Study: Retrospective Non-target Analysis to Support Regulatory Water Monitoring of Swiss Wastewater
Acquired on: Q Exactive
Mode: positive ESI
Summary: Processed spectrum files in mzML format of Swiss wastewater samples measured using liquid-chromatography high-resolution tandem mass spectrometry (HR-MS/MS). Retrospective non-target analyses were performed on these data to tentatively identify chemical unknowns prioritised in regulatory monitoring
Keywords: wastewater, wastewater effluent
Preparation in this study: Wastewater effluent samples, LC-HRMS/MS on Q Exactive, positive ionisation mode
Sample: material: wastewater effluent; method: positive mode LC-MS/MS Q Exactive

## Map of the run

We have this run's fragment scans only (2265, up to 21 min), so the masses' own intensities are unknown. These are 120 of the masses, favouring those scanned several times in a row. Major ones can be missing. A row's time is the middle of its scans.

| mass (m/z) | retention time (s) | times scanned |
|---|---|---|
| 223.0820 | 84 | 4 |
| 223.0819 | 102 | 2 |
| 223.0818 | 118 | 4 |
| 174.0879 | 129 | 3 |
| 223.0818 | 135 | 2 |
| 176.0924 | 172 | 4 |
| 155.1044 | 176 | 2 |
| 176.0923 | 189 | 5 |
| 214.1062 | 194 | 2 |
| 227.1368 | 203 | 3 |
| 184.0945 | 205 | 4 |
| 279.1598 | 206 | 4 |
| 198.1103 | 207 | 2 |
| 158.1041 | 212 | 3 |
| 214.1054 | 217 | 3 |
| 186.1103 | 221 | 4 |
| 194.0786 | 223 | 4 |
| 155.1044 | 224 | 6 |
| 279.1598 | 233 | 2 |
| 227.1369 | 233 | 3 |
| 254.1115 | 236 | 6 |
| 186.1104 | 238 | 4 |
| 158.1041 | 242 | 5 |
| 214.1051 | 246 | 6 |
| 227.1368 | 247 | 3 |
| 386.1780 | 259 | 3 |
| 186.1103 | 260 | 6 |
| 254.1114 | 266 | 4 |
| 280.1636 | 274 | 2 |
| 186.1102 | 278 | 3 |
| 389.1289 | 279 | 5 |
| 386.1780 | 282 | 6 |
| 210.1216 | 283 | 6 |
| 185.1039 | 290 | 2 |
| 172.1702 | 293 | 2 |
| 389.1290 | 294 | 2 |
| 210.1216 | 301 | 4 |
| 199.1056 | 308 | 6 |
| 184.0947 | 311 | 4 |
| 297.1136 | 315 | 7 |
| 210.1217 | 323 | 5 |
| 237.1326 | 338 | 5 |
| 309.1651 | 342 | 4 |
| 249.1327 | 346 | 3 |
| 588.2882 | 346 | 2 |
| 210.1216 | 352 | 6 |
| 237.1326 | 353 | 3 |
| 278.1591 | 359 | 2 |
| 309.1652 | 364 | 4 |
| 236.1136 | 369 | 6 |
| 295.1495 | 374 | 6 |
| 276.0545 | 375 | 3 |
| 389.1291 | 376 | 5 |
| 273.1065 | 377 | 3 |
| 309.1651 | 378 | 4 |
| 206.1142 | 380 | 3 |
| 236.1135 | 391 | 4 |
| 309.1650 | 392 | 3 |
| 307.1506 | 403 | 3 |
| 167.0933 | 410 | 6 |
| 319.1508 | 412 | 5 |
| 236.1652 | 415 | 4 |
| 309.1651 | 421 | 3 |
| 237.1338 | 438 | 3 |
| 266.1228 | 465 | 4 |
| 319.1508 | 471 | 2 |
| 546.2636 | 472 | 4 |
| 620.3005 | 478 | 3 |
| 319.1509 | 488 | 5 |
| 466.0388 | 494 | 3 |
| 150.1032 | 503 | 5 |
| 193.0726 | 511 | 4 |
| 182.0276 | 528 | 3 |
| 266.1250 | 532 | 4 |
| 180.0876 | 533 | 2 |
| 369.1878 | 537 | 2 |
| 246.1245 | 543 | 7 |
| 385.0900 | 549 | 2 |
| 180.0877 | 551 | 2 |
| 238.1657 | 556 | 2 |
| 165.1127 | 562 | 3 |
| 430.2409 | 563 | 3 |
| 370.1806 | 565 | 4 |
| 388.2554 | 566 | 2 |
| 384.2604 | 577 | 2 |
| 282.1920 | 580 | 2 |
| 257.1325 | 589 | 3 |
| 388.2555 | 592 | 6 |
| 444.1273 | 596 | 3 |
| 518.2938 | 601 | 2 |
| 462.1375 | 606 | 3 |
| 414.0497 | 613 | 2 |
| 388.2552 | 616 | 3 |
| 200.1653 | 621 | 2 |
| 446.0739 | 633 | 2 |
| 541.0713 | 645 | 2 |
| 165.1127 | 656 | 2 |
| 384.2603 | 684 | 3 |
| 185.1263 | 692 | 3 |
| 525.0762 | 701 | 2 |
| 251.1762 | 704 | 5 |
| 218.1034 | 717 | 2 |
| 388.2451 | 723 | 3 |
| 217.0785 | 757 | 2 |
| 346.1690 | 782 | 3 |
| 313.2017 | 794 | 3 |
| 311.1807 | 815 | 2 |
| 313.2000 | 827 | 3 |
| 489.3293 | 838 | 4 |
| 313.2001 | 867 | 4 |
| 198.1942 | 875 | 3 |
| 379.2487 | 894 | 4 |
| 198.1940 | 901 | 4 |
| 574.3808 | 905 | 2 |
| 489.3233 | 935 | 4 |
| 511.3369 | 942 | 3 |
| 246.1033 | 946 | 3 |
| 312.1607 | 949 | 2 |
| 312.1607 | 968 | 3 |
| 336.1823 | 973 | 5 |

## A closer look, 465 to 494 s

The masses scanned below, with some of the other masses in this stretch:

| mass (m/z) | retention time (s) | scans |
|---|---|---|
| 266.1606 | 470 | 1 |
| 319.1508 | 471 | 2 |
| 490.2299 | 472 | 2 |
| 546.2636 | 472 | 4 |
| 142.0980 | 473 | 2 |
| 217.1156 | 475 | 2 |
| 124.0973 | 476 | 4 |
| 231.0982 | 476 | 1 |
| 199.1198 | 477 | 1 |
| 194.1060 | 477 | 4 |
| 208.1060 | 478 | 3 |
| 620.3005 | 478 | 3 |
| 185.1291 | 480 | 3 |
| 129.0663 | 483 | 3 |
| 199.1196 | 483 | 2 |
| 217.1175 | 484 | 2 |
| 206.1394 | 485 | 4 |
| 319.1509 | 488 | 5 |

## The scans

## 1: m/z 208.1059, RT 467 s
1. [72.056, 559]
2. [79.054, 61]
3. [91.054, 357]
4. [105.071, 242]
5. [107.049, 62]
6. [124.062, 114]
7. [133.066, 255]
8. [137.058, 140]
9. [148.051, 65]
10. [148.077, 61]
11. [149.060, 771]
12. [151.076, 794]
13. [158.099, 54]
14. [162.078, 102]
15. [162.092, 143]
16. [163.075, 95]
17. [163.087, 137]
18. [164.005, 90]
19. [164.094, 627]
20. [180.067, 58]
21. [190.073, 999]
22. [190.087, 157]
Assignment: Fragments with one fitting formula: 164.094 C7H10N5+, 162.078 C7H8N5+, 148.051 C7H6N3O+, 79.054 C6H7+, 72.056 C2H6N3+. No confident formula. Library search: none.

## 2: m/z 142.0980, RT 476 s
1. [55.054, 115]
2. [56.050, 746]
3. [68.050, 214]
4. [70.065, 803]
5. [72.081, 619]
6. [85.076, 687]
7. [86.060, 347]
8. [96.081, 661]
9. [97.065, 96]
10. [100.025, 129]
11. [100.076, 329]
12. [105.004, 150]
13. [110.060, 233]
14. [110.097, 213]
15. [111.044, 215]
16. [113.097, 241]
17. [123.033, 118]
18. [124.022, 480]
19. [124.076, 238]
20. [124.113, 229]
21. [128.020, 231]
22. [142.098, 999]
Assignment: Composition C6H12N3O+; not identified further. Possibly formed in the source.
Assigned peaks: 55.054 = C4H7+ loss of C2H5N3O; 56.050 = C3H6N+ loss of C3H6N2O; 68.050 = C4H6N+ loss of C2H6N2O; 70.065 = C4H8N+ loss of C2H4N2O; 72.081 = C4H10N+ loss of C2H2N2O; 85.076 = C4H9N2+ loss of C2H3NO; 86.060 = C4H8NO+ loss of C2H4N2; 100.076 = C5H10NO+ loss of CH2N2; 142.098 = C6H12N3O+ (precursor)

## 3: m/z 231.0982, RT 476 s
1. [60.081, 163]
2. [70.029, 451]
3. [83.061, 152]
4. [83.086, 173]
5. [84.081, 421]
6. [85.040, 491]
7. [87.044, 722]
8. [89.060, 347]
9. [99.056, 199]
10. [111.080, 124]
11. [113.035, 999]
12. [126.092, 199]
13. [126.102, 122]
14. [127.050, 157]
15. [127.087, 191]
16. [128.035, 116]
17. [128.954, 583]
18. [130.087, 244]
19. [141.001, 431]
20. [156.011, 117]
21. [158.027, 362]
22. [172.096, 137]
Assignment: Composition C9H15N2O5+; not identified further.
Assigned peaks: 60.081 = C3H10N+; 70.029 = C3H4NO+; 83.061 = C4H7N2+; 83.086 = C6H11+; 84.081 = C5H10N+; 85.040 = C3H5N2O+; 87.044 = C4H7O2+; 89.060 = C4H9O2+; 99.056 = C4H7N2O+; 111.080 = C7H11O+; 113.035 = C4H5N2O2+; 126.092 = C7H12NO+; 127.050 = C5H7N2O2+; 127.087 = C6H11N2O+; 128.035 = C5H6NO3+; 130.087 = C6H12NO2+; 172.096 = C8H14NO3+ loss of CHNO2

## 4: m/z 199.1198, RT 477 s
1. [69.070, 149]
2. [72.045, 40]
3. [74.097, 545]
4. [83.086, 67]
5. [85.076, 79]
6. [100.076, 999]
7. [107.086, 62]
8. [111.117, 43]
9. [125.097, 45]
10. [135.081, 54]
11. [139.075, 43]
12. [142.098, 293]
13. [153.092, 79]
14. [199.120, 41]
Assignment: Likely formula C8H14N4O2 ([M+H]+, ion C8H15N4O2+).
Assigned peaks: 69.070 = C5H9+; 72.045 = C3H6NO+; 74.097 = C4H12N+; 83.086 = C6H11+; 85.076 = C4H9N2+; 100.076 = C5H10NO+ loss of C3H5N3O; 142.098 = C6H12N3O+ loss of C2H3NO; 199.120 = C8H15N4O2+ (precursor)

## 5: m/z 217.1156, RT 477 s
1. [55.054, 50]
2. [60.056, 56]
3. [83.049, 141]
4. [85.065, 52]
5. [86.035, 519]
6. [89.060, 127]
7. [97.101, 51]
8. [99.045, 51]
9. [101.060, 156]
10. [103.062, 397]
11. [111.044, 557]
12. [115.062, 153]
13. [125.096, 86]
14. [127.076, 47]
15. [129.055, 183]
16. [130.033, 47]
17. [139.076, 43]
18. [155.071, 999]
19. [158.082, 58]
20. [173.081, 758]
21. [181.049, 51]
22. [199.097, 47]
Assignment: Fragments with one fitting formula: 89.060 C4H9O2+. No confident formula. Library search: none.

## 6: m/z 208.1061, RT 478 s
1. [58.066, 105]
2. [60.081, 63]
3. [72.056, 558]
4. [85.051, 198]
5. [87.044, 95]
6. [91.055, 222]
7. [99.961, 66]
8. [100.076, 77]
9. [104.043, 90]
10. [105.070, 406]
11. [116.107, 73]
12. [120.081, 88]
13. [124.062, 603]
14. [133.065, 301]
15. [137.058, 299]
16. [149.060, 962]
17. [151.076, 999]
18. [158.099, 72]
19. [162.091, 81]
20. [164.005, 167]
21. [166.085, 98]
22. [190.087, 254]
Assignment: Fragments with one fitting formula: 116.107 C6H14NO+, 100.076 C5H10NO+, 87.044 C4H7O2+, 72.056 C2H6N3+, 60.081 C3H10N+, 58.066 C3H8N+. No confident formula. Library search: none.

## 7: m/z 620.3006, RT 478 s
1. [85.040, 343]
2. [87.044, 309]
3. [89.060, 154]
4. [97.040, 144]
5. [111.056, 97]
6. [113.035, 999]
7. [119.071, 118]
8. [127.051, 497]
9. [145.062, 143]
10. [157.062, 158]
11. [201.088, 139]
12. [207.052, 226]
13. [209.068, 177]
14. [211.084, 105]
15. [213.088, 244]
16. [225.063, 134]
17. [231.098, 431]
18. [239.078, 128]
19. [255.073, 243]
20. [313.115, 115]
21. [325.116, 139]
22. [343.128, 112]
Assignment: Fragments with one fitting formula: 157.062 C6H9N2O3+, 145.062 C5H9N2O3+, 127.051 C5H7N2O2+, 119.071 C5H11O3+, 113.035 C4H5N2O2+, 111.056 C5H7N2O+, 97.040 C4H5N2O+, 89.060 C4H9O2+, 87.044 C4H7O2+, 85.040 C3H5N2O+. Possible markers: 89.060 (polyethylene glycol unit). No confident formula. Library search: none.

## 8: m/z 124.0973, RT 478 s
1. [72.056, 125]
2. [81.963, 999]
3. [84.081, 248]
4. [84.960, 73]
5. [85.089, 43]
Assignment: No confident formula. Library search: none.

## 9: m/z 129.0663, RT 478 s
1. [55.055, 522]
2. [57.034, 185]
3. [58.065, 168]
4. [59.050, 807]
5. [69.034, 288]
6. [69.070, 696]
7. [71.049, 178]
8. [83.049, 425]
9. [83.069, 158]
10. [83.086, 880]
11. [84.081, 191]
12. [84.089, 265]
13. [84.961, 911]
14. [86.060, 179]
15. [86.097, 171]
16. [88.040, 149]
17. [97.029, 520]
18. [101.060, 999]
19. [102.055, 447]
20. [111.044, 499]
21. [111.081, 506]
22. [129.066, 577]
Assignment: Composition C5H9N2O2+; not identified further.

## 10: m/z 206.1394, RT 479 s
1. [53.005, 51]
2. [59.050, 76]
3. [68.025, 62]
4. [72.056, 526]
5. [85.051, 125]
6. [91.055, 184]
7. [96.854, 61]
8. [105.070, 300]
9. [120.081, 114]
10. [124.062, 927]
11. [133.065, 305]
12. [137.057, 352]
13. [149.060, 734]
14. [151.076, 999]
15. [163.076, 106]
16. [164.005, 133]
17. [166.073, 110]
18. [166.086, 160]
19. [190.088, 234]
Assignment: Fragments with one fitting formula: 72.056 C2H6N3+, 68.025 C2H2N3+, 59.050 C3H7O+. No confident formula. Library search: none.

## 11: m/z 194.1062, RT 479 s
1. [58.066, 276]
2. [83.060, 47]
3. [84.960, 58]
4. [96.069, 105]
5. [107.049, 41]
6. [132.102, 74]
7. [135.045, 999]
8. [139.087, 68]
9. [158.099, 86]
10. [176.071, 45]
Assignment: Fragments with one fitting formula: 139.087 C7H11N2O+, 58.066 C3H8N+. No confident formula. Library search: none.

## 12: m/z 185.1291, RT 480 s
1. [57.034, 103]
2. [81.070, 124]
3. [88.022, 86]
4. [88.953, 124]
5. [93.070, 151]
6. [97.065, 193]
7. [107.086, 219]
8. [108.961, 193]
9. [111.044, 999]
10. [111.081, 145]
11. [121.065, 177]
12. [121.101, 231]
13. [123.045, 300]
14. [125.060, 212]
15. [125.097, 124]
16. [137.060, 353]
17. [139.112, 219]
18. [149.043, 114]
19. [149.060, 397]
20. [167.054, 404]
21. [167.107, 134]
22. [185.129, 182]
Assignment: Tentative composition C9H17N2O2+.

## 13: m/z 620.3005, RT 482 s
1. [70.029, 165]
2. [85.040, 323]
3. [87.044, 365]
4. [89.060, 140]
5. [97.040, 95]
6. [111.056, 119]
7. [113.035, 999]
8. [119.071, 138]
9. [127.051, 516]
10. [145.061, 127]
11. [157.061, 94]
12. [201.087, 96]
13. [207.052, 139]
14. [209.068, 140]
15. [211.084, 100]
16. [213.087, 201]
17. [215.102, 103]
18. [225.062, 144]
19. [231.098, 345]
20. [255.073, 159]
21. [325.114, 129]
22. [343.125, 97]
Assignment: Fragments with one fitting formula: 157.061 C6H9N2O3+, 145.061 C5H9N2O3+, 127.051 C5H7N2O2+, 119.071 C5H11O3+, 113.035 C4H5N2O2+, 111.056 C5H7N2O+, 97.040 C4H5N2O+, 89.060 C4H9O2+, 87.044 C4H7O2+, 85.040 C3H5N2O+, 70.029 C3H4NO+. No confident formula. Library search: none.

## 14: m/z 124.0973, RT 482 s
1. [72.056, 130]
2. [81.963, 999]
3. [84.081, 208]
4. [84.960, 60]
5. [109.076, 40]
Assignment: No confident formula. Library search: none.

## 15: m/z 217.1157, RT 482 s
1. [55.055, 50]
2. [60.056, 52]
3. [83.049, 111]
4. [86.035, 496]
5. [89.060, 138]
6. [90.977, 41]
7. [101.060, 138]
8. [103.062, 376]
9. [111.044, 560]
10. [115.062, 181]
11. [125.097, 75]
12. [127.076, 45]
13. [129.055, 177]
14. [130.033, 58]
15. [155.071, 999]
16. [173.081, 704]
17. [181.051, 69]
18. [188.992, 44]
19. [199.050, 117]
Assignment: Fragments with one fitting formula: 89.060 C4H9O2+. No confident formula. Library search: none.

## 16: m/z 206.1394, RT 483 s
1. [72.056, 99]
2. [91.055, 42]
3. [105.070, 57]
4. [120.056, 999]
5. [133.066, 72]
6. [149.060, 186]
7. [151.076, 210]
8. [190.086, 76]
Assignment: Fragments with one fitting formula: 120.056 C6H6N3+, 72.056 C2H6N3+. No confident formula. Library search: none.

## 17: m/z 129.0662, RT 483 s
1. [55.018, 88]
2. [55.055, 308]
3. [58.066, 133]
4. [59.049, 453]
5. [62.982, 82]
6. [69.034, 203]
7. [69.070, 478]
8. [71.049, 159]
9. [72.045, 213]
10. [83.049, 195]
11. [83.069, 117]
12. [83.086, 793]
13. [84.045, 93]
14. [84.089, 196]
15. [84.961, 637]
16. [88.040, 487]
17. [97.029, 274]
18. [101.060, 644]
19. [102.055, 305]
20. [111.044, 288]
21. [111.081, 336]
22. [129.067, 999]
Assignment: Composition C5H9N2O2+; not identified further.

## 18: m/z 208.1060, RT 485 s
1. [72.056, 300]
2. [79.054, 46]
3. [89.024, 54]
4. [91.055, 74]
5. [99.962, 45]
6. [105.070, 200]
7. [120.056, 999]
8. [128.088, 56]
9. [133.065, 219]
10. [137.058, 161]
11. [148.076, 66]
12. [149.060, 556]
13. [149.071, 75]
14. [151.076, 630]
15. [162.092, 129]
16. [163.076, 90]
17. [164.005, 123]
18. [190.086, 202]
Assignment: Fragments with one fitting formula: 72.056 C2H6N3+. No confident formula. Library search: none.

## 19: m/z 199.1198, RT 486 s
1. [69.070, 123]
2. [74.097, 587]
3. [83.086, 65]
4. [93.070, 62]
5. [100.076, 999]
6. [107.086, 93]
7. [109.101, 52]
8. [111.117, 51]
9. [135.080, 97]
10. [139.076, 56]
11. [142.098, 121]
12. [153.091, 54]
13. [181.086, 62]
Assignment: Likely formula C8H14N4O2 ([M+H]+, ion C8H15N4O2+).
Assigned peaks: 69.070 = C5H9+; 74.097 = C4H12N+; 83.086 = C6H11+; 100.076 = C5H10NO+ loss of C3H5N3O; 142.098 = C6H12N3O+ loss of C2H3NO

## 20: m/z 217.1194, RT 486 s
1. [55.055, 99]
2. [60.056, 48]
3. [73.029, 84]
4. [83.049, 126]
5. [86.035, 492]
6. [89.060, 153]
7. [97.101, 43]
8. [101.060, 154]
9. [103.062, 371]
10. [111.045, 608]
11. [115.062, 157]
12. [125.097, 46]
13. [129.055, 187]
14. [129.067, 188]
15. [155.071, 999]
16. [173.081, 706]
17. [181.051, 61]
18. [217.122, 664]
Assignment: Fragments with one fitting formula: 173.081 C8H13O4+, 155.071 C8H11O3+, 129.067 C5H9N2O2+, 129.055 C6H9O3+, 111.045 C6H7O2+, 101.060 C5H9O2+, 89.060 C4H9O2+, 83.049 C5H7O+, 73.029 C3H5O2+, 55.055 C4H7+. Possible markers: 89.060 (polyethylene glycol unit). Tentative formulas, best first: C9H17N2O4+, score 0.10. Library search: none.

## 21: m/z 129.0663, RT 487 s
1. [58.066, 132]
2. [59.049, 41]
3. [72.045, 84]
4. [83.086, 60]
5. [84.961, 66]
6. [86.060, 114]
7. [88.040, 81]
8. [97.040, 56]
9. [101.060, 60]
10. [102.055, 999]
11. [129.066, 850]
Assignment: Likely formula C5H8N2O2 ([M+H]+, ion C5H9N2O2+).
Assigned peaks: 58.066 = C3H8N+ loss of C2HNO2; 59.049 = C3H7O+ loss of C2H2N2O; 72.045 = C3H6NO+ loss of C2H3NO; 86.060 = C4H8NO+ loss of HNCO; 88.040 = C3H6NO2+ loss of C2H3N; 97.040 = C4H5N2O+ loss of CH4O; 102.055 = C4H8NO2+ loss of HCN; 129.066 = C5H9N2O2+ (precursor)

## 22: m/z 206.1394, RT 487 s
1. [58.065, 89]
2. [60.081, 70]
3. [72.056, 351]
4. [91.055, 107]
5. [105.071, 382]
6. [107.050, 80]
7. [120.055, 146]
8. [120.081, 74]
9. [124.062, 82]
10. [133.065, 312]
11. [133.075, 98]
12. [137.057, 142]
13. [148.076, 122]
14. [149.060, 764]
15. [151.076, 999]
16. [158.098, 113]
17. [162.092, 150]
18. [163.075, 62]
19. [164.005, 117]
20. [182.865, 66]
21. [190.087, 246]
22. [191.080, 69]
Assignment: Fragments with one fitting formula: 72.056 C2H6N3+, 60.081 C3H10N+, 58.065 C3H8N+. No confident formula. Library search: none.

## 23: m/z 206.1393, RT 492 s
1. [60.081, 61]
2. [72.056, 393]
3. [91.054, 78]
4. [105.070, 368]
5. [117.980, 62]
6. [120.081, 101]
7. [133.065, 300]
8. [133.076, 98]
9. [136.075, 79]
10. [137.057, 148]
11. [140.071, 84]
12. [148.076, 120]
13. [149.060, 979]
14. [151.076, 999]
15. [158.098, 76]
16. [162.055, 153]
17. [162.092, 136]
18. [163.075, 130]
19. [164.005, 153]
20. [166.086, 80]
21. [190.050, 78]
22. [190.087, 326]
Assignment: Fragments with one fitting formula: 133.076 C8H9N2+, 72.056 C2H6N3+, 60.081 C3H10N+. No confident formula. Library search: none.

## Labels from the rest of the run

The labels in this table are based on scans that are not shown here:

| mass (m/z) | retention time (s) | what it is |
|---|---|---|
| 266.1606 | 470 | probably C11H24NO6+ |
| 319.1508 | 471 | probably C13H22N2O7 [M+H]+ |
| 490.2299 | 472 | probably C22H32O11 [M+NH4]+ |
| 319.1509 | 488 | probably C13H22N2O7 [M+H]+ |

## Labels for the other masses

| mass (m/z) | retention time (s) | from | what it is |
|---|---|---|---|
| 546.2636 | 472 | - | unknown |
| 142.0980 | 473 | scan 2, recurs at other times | C6H12N3O+ (perhaps background, or a peak's tail) |
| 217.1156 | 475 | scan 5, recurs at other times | unknown (perhaps background, or a peak's tail) |
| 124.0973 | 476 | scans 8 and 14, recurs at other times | unknown (perhaps background, or a peak's tail) |
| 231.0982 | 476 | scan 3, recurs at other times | C9H15N2O5+ (perhaps background, or a peak's tail) |
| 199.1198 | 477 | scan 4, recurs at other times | probably C8H14N4O2 [M+H]+ (perhaps background, or a peak's tail) |
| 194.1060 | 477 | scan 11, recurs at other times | unknown (perhaps background, or a peak's tail) |
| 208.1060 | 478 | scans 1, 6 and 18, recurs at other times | unknown (perhaps background, or a peak's tail) |
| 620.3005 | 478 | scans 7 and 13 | unknown |
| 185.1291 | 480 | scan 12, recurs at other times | tentatively C9H17N2O2+ (perhaps background, or a peak's tail) |
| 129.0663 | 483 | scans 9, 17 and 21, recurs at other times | probably C5H8N2O2 [M+H]+ (perhaps background, or a peak's tail) |
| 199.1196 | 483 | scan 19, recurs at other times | probably C8H14N4O2 [M+H]+ (perhaps background, or a peak's tail) |
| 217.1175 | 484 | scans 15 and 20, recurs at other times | unknown (perhaps background, or a peak's tail) |
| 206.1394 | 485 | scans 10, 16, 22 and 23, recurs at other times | unknown (perhaps background, or a peak's tail) |